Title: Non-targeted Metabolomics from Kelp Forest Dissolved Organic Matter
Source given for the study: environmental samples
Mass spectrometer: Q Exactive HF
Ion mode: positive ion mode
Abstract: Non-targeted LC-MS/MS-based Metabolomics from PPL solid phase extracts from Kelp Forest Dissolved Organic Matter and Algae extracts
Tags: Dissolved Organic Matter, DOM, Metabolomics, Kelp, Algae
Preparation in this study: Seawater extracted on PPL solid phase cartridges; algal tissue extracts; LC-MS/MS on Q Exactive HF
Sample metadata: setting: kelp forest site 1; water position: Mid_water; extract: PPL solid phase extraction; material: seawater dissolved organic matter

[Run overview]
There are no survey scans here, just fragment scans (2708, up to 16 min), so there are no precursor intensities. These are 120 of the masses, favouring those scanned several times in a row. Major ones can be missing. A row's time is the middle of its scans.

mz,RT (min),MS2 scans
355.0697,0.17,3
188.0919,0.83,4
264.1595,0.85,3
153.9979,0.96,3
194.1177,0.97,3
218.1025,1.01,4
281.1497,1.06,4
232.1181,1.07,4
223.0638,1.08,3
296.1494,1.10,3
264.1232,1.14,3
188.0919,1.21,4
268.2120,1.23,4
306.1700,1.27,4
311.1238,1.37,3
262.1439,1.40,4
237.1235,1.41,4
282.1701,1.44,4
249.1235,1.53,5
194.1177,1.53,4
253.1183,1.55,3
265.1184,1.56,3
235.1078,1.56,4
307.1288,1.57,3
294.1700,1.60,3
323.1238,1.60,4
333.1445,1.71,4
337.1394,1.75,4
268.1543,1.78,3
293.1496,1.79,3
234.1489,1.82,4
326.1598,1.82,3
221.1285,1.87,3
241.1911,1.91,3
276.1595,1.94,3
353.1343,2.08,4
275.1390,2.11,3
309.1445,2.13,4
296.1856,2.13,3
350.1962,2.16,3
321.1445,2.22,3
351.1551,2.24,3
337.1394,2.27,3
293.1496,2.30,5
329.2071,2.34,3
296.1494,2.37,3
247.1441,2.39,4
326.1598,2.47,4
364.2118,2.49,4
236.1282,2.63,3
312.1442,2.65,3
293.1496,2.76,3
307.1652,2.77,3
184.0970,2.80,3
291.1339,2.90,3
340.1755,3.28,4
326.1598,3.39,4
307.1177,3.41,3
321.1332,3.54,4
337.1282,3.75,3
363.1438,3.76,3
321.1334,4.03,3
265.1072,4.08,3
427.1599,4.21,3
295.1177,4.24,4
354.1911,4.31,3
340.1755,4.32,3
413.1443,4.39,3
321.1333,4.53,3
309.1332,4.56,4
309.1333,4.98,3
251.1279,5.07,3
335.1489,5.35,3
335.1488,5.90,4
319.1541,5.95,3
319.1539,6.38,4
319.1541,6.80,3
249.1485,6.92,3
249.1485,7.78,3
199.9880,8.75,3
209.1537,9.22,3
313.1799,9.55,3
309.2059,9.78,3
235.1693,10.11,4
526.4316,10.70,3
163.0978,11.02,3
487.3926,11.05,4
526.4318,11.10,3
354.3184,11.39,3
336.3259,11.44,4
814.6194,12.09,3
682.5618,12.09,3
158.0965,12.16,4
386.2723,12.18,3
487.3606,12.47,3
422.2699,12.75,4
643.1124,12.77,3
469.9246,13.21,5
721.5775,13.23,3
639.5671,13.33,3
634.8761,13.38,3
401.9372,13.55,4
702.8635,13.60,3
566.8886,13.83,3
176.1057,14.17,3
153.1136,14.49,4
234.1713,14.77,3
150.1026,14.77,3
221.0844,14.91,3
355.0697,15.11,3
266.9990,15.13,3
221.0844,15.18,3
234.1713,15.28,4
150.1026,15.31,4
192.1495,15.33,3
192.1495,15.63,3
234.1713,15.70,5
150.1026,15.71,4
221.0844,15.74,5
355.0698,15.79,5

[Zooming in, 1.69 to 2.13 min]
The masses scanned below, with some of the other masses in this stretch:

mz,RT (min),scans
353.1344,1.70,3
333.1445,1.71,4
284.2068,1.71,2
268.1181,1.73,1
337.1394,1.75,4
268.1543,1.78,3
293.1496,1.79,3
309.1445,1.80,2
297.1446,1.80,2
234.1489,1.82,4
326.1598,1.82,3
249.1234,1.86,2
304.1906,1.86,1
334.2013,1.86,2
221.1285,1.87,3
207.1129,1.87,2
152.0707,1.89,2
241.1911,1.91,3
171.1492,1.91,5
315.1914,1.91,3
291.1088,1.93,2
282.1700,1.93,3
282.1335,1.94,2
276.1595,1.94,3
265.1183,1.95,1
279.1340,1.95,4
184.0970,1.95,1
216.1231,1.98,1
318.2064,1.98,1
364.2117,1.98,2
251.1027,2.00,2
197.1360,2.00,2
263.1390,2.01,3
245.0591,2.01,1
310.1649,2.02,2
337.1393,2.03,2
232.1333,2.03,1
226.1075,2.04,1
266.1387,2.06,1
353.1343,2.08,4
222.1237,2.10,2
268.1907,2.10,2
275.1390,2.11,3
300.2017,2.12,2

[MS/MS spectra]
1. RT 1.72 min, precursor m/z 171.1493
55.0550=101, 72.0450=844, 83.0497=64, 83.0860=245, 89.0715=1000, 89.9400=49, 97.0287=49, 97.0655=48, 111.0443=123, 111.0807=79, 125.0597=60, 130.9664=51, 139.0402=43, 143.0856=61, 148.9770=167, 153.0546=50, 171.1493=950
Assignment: [M+H]+ of C9H18N2O; best candidate, uncertain: 3-Cyclohexyl-1,1-dimethylurea, CN(C)C(=O)NC1CCCCC1. Estimated probability 0.52.
Candidates for C9H18N2O [M+H]+, with the chance of each: 3-Cyclohexyl-1,1-dimethylurea, CN(C)C(=O)NC1CCCCC1 (0.52) | none of these (0.48)
Peak assignments: 55.0550 C4H7+ | 72.0450 C3H6NO+ | 83.0497 C5H7O+ | 83.0860 C6H11+ | 89.0715 C3H9N2O+ | 97.0655 C6H9O+ | 111.0807 C7H11O+ | 171.1493 precursor

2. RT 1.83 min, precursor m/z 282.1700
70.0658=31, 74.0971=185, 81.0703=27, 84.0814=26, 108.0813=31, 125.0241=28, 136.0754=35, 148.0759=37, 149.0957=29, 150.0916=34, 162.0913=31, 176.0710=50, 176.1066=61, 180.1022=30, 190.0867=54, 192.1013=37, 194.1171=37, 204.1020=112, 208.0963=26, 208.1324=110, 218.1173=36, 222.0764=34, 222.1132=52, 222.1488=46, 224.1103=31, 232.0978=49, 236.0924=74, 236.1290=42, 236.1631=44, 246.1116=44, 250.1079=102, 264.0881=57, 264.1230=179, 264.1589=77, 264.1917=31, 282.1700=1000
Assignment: Ion formula C15H24NO4+; adduct and structure open. Estimated probability 0.99.
Peak assignments: 70.0658 C4H8N+ | 74.0971 C4H12N+ | 81.0703 C6H9+ | 84.0814 C5H10N+ | 108.0813 C7H10N+ | 125.0241 C6H5O3+ | 136.0754 C8H10NO+ | 148.0759 C9H10NO+ | 149.0957 C10H13O+ | 150.0916 C9H12NO+ | 162.0913 C10H12NO+ | 176.1066 C11H14NO+ | 180.1022 C10H14NO2+ | 192.1013 C11H14NO2+ | 194.1171 C11H16NO2+ | 204.1020 C12H14NO2+ | 208.0963 C11H14NO3+ | 218.1173 C13H16NO2+ | 222.1132 C12H16NO3+ | 222.1488 C13H20NO2+ | 236.1290 C13H18NO3+ | 282.1700 precursor

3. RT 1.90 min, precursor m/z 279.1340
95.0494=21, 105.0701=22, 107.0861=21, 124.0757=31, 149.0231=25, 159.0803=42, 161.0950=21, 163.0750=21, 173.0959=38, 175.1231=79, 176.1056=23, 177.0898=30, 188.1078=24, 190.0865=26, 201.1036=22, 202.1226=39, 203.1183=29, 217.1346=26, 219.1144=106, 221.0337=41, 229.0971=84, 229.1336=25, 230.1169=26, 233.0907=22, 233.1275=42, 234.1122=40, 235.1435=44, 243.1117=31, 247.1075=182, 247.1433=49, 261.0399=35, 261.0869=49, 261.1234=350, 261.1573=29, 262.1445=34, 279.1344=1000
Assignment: Ion formula C14H19N2O4+; adduct and structure open. Estimated probability 0.95.
Peak assignments: 95.0494 C6H7O+ | 105.0701 C8H9+ | 107.0861 C8H11+ | 124.0757 C7H10NO+ | 149.0231 C8H5O3+ | 159.0803 C11H11O+ | 163.0750 C10H11O2+ | 173.0959 C12H13O+ | 175.1231 C11H15N2+ | 188.1078 C12H14NO+ | 190.0865 C11H12NO2+ | 201.1036 C12H13N2O+ | 202.1226 C13H16NO+ | 203.1183 C12H15N2O+ | 217.1346 C13H17N2O+ | 229.0971 C13H13N2O2+ | 234.1122 C13H16NO3+ | 247.1075 C13H15N2O3+ | 261.1234 C14H17N2O3+ | 279.1344 precursor

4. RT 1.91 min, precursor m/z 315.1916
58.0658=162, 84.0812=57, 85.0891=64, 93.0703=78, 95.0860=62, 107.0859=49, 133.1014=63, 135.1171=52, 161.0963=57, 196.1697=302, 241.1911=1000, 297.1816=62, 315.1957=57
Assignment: Formula only (level 4): C15H26N2O5, [M+H]+.
Peak assignments: 58.0658 C3H8N+ | 84.0812 C5H10N+ | 93.0703 C7H9+ | 95.0860 C7H11+ | 107.0859 C8H11+ | 133.1014 C10H13+ | 135.1171 C10H15+ | 161.0963 C11H13O+ | 196.1697 C12H22NO+ | 241.1911 C13H25N2O2+ | 297.1816 C15H25N2O4+ | 315.1957 precursor

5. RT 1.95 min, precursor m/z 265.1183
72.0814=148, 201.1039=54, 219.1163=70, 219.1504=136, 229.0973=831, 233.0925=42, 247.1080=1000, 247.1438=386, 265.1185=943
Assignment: Ion formula C13H17N2O4+; adduct and structure open. Estimated probability 0.99.
Peak assignments: 72.0814 C4H10N+ | 229.0973 C13H13N2O2+ | 233.0925 C12H13N2O3+ | 247.1080 C13H15N2O3+ | 265.1185 precursor

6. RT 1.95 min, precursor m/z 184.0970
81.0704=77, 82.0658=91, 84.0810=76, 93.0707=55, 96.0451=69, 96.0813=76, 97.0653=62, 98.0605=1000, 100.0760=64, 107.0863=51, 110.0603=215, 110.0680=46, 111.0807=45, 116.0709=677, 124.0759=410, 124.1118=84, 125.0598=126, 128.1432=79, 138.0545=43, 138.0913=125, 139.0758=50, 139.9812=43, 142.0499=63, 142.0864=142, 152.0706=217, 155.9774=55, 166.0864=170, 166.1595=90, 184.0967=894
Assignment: Ion formula C9H14NO3+; adduct and structure open. Estimated probability 1.00.
Peak assignments: 81.0704 C6H9+ | 82.0658 C5H8N+ | 84.0810 C5H10N+ | 93.0707 C7H9+ | 96.0451 C5H6NO+ | 96.0813 C6H10N+ | 97.0653 C6H9O+ | 98.0605 C5H8NO+ | 100.0760 C5H10NO+ | 107.0863 C8H11+ | 110.0603 C6H8NO+ | 111.0807 C7H11O+ | 116.0709 C5H10NO2+ | 124.0759 C7H10NO+ | 125.0598 C7H9O2+ | 138.0545 C7H8NO2+ | 138.0913 C8H12NO+ | 139.0758 C8H11O2+ | 142.0499 C6H8NO3+ | 142.0864 C7H12NO2+ | 152.0706 C8H10NO2+ | 166.0864 C9H12NO2+ | 184.0967 precursor

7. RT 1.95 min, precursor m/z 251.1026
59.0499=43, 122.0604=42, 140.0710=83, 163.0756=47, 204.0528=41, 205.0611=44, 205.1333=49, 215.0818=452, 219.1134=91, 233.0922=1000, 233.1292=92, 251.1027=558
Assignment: Ion formula C12H15N2O4+; adduct and structure open. Estimated probability 0.98.
Peak assignments: 59.0499 C3H7O+ | 122.0604 C7H8NO+ | 140.0710 C7H10NO2+ | 163.0756 C10H11O2+ | 205.0611 C10H9N2O3+ | 215.0818 C12H11N2O2+ | 233.0922 C12H13N2O3+ | 251.1027 precursor

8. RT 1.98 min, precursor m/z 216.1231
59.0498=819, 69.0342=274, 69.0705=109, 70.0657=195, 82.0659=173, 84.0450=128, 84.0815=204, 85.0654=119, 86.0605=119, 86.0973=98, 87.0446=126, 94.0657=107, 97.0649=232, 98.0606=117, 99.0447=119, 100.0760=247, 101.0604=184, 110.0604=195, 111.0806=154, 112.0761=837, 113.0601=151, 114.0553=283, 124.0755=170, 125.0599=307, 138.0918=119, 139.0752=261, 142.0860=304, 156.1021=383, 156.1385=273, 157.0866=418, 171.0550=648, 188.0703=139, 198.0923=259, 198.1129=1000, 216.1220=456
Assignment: Ion formula C10H18NO4+; adduct and structure open. Estimated probability 0.99.
Peak assignments: 59.0498 C3H7O+ | 69.0342 C4H5O+ | 69.0705 C5H9+ | 70.0657 C4H8N+ | 82.0659 C5H8N+ | 84.0450 C4H6NO+ | 84.0815 C5H10N+ | 85.0654 C5H9O+ | 86.0605 C4H8NO+ | 86.0973 C5H12N+ | 87.0446 C4H7O2+ | 94.0657 C6H8N+ | 97.0649 C6H9O+ | 98.0606 C5H8NO+ | 99.0447 C5H7O2+ | 100.0760 C5H10NO+ | 101.0604 C5H9O2+ | 110.0604 C6H8NO+ | 111.0806 C7H11O+ | 112.0761 C6H10NO+ | 113.0601 C6H9O2+ | 114.0553 C5H8NO2+ | 124.0755 C7H10NO+ | 125.0599 C7H9O2+ | 138.0918 C8H12NO+ | 139.0752 C8H11O2+ | 142.0860 C7H12NO2+ | 156.1021 C8H14NO2+ | 157.0866 C8H13O3+ | 198.1129 C10H16NO3+ | 216.1220 precursor

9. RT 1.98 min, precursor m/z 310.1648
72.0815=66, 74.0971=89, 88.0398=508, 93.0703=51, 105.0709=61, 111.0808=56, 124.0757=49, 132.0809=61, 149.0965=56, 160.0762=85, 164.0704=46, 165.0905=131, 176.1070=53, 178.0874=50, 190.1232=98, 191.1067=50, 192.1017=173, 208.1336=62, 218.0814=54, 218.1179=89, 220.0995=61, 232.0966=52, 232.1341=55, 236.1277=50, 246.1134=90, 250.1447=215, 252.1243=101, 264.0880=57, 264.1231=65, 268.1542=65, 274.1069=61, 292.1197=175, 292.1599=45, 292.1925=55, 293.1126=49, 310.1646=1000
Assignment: Ion formula C16H24NO5+; adduct and structure open. Estimated probability 1.00.
Peak assignments: 72.0815 C4H10N+ | 74.0971 C4H12N+ | 88.0398 C3H6NO2+ | 93.0703 C7H9+ | 105.0709 C8H9+ | 111.0808 C7H11O+ | 124.0757 C7H10NO+ | 132.0809 C9H10N+ | 149.0965 C10H13O+ | 160.0762 C10H10NO+ | 164.0704 C9H10NO2+ | 165.0905 C10H13O2+ | 176.1070 C11H14NO+ | 178.0874 C10H12NO2+ | 190.1232 C12H16NO+ | 191.1067 C12H15O2+ | 192.1017 C11H14NO2+ | 208.1336 C12H18NO2+ | 218.1179 C13H16NO2+ | 232.0966 C13H14NO3+ | 232.1341 C14H18NO2+ | 236.1277 C13H18NO3+ | 246.1134 C14H16NO3+ | 250.1447 C14H20NO3+ | 252.1243 C13H18NO4+ | 264.1231 C14H18NO4+ | 268.1542 C14H22NO4+ | 310.1646 precursor

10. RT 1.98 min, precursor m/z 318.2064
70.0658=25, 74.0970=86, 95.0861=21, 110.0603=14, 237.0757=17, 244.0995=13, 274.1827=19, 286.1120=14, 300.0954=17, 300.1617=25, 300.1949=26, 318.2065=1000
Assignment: Ion formula C19H28NO3+; adduct and structure open. Estimated probability 0.95.
Peak assignments: 70.0658 C4H8N+ | 74.0970 C4H12N+ | 95.0861 C7H11+ | 110.0603 C6H8NO+ | 318.2065 precursor

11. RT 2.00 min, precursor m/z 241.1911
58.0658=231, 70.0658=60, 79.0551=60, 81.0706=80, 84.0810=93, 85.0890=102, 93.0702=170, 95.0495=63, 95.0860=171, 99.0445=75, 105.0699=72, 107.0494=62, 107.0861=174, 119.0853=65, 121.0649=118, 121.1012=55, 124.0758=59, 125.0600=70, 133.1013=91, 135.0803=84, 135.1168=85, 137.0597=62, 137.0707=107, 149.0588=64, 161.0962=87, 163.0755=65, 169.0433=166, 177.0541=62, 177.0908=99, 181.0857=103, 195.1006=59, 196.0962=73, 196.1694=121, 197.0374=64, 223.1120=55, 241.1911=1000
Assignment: Ion formula C13H25N2O2+; adduct and structure open. This ion alone may not settle the call. Estimated probability 0.92.
Peak assignments: 58.0658 C3H8N+ | 70.0658 C4H8N+ | 79.0551 C6H7+ | 81.0706 C6H9+ | 84.0810 C5H10N+ | 93.0702 C7H9+ | 95.0495 C6H7O+ | 95.0860 C7H11+ | 99.0445 C5H7O2+ | 105.0699 C8H9+ | 107.0494 C7H7O+ | 107.0861 C8H11+ | 119.0853 C9H11+ | 121.0649 C8H9O+ | 121.1012 C9H13+ | 124.0758 C7H10NO+ | 125.0600 C7H9O2+ | 133.1013 C10H13+ | 135.1168 C10H15+ | 196.1694 C12H22NO+ | 241.1911 precursor

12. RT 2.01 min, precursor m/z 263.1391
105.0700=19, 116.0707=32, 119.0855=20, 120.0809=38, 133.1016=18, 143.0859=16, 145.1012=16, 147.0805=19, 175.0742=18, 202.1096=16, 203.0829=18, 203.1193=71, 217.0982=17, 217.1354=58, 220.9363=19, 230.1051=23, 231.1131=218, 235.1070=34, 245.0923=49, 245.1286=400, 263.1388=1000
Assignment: Ion formula C14H19N2O3+; adduct and structure open. Estimated probability 0.99.
Peak assignments: 105.0700 C8H9+ | 116.0707 C5H10NO2+ | 119.0855 C9H11+ | 120.0809 C8H10N+ | 133.1016 C10H13+ | 143.0859 C11H11+ | 145.1012 C11H13+ | 147.0805 C10H11O+ | 203.0829 C11H11N2O2+ | 203.1193 C12H15N2O+ | 217.0982 C12H13N2O2+ | 231.1131 C13H15N2O2+ | 245.1286 C14H17N2O2+ | 263.1388 precursor

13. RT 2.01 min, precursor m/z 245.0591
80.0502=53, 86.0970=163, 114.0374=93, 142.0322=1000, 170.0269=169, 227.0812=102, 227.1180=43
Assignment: Ion C9H13N2O4S+, likely [M+H]+ of C9H12N2O4S; structure open. Estimated probability 0.92. Likely class: Carboxylic acids and derivatives.
Candidates for C9H12N2O4S [M+H]+, with the chance of each: O=C(O)CNC(=O)C1CSC2CCC(=O)N21 (in silico) (0.13) | Cc1sc(=O)n(CC(=O)NCC(=O)O)c1C (0.06) | none of these (0.81)
Peak assignments: 80.0502 C5H6N+ | 114.0374 C5H8NS+ | 142.0322 C6H8NOS+ | 170.0269 C7H8NO2S+

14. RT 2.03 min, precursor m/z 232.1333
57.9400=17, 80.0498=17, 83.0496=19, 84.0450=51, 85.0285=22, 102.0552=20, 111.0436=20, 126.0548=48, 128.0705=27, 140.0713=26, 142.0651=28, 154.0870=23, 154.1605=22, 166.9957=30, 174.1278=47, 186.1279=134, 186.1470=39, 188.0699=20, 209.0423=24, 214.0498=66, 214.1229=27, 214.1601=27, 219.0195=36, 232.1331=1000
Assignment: Ion formula C14H18NO2+; adduct and structure open. Estimated probability 0.95.
Peak assignments: 80.0498 C5H6N+ | 83.0496 C5H7O+ | 84.0450 C4H6NO+ | 85.0285 C4H5O2+ | 102.0552 C4H8NO2+ | 111.0436 C6H7O2+ | 126.0548 C6H8NO2+ | 128.0705 C6H10NO2+ | 140.0713 C7H10NO2+ | 142.0651 C10H8N+ | 154.0870 C8H12NO2+ | 174.1278 C12H16N+ | 186.1279 C13H16N+ | 214.1229 C14H16NO+ | 232.1331 precursor

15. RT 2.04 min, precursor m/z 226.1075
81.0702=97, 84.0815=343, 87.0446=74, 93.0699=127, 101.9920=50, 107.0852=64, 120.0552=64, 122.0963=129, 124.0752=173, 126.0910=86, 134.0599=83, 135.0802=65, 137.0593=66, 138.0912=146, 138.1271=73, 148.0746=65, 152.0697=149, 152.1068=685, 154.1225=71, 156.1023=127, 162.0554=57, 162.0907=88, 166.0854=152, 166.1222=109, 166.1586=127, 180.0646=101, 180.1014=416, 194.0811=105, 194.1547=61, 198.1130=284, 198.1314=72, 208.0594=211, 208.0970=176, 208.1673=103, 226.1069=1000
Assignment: Ion formula C11H16NO4+; adduct and structure open. Estimated probability 1.00.
Peak assignments: 81.0702 C6H9+ | 84.0815 C5H10N+ | 87.0446 C4H7O2+ | 93.0699 C7H9+ | 107.0852 C8H11+ | 122.0963 C8H12N+ | 124.0752 C7H10NO+ | 126.0910 C7H12NO+ | 134.0599 C8H8NO+ | 135.0802 C9H11O+ | 137.0593 C8H9O2+ | 138.0912 C8H12NO+ | 138.1271 C9H16N+ | 152.1068 C9H14NO+ | 154.1225 C9H16NO+ | 156.1023 C8H14NO2+ | 162.0554 C9H8NO2+ | 180.1014 C10H14NO2+ | 194.0811 C10H12NO3+ | 198.1130 C10H16NO3+ | 208.0970 C11H14NO3+ | 226.1069 precursor

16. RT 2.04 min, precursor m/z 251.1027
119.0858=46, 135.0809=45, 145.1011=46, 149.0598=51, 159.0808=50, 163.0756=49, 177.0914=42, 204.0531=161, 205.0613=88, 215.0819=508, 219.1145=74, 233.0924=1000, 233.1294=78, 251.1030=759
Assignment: Ion formula C12H15N2O4+; adduct and structure open. Estimated probability 0.98.
Peak assignments: 119.0858 C9H11+ | 135.0809 C9H11O+ | 145.1011 C11H13+ | 149.0598 C9H9O2+ | 159.0808 C11H11O+ | 163.0756 C10H11O2+ | 177.0914 C11H13O2+ | 204.0531 C10H8N2O3+• | 205.0613 C10H9N2O3+ | 215.0819 C12H11N2O2+ | 233.0924 C12H13N2O3+ | 251.1030 precursor

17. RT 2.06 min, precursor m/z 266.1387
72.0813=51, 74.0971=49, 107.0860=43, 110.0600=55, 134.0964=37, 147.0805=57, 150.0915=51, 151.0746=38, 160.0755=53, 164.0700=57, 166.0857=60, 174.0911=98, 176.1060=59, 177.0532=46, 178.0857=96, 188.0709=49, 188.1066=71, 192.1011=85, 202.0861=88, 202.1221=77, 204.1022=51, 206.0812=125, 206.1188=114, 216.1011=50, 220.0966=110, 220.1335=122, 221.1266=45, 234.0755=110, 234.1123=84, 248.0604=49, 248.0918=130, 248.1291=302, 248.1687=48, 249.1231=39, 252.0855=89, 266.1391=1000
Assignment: Ion formula C14H20NO4+; adduct and structure open. Estimated probability 0.99.
Peak assignments: 72.0813 C4H10N+ | 74.0971 C4H12N+ | 107.0860 C8H11+ | 110.0600 C6H8NO+ | 134.0964 C9H12N+ | 147.0805 C10H11O+ | 150.0915 C9H12NO+ | 160.0755 C10H10NO+ | 164.0700 C9H10NO2+ | 166.0857 C9H12NO2+ | 174.0911 C11H12NO+ | 178.0857 C10H12NO2+ | 188.0709 C11H10NO2+ | 188.1066 C12H14NO+ | 202.0861 C12H12NO2+ | 204.1022 C12H14NO2+ | 206.0812 C11H12NO3+ | 206.1188 C12H16NO2+ | 220.0966 C12H14NO3+ | 220.1335 C13H18NO2+ | 234.1123 C13H16NO3+ | 248.1291 C14H18NO3+ | 266.1391 precursor

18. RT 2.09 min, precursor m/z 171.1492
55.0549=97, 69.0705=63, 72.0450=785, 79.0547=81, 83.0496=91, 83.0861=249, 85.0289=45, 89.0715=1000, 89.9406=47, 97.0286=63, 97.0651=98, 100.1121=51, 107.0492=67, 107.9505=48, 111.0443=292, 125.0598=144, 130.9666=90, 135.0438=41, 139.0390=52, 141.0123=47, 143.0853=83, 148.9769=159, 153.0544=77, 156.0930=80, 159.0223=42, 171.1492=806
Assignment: Ion C9H19N2O+, likely [M+H]+ of C9H18N2O; structure open. Estimated probability 0.98.
Candidates for C9H18N2O [M+H]+, with the chance of each: 3-Cyclohexyl-1,1-dimethylurea, CN(C)C(=O)NC1CCCCC1 (0.13) | none of these (0.87)
Peak assignments: 55.0549 C4H7+ | 69.0705 C5H9+ | 72.0450 C3H6NO+ | 79.0547 C6H7+ | 83.0496 C5H7O+ | 83.0861 C6H11+ | 89.0715 C3H9N2O+ | 97.0651 C6H9O+ | 100.1121 C6H14N+ | 171.1492 precursor

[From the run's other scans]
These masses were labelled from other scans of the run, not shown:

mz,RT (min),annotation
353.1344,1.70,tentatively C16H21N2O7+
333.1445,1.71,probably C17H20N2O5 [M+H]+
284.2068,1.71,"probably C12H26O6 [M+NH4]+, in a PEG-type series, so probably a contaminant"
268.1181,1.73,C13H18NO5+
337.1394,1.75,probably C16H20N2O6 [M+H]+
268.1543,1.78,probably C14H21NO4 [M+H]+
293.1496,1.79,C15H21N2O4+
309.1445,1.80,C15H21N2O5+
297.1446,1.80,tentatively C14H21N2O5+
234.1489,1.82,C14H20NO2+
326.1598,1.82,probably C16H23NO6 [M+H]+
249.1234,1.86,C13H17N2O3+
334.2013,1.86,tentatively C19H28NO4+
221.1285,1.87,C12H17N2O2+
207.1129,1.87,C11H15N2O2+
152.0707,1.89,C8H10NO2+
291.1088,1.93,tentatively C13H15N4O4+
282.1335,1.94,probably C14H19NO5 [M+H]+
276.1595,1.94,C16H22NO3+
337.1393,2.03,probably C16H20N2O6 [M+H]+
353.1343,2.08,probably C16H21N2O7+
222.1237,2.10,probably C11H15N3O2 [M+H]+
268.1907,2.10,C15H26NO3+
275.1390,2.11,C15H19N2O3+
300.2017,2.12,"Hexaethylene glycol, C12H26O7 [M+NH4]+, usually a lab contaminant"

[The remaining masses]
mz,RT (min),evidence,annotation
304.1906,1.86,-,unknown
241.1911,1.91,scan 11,probably C13H25N2O2+
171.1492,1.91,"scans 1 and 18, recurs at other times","tentatively 3-Cyclohexyl-1,1-dimethylurea, C9H18N2O [M+H]+ (perhaps background, or a peak's tail)"
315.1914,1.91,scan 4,probably C15H26N2O5 [M+H]+
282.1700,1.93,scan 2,C15H24NO4+
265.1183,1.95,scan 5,C13H17N2O4+
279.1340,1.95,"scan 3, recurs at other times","C14H19N2O4+ (perhaps background, or a peak's tail)"
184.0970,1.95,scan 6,C9H14NO3+
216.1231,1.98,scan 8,C10H18NO4+
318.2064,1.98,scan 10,C19H28NO3+
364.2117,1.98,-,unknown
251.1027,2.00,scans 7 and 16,C12H15N2O4+
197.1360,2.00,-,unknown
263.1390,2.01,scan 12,C14H19N2O3+
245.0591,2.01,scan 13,probably C9H12N2O4S [M+H]+
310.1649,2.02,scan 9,C16H24NO5+
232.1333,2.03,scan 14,C14H18NO2+
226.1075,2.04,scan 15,C11H16NO4+
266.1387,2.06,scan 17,C14H20NO4+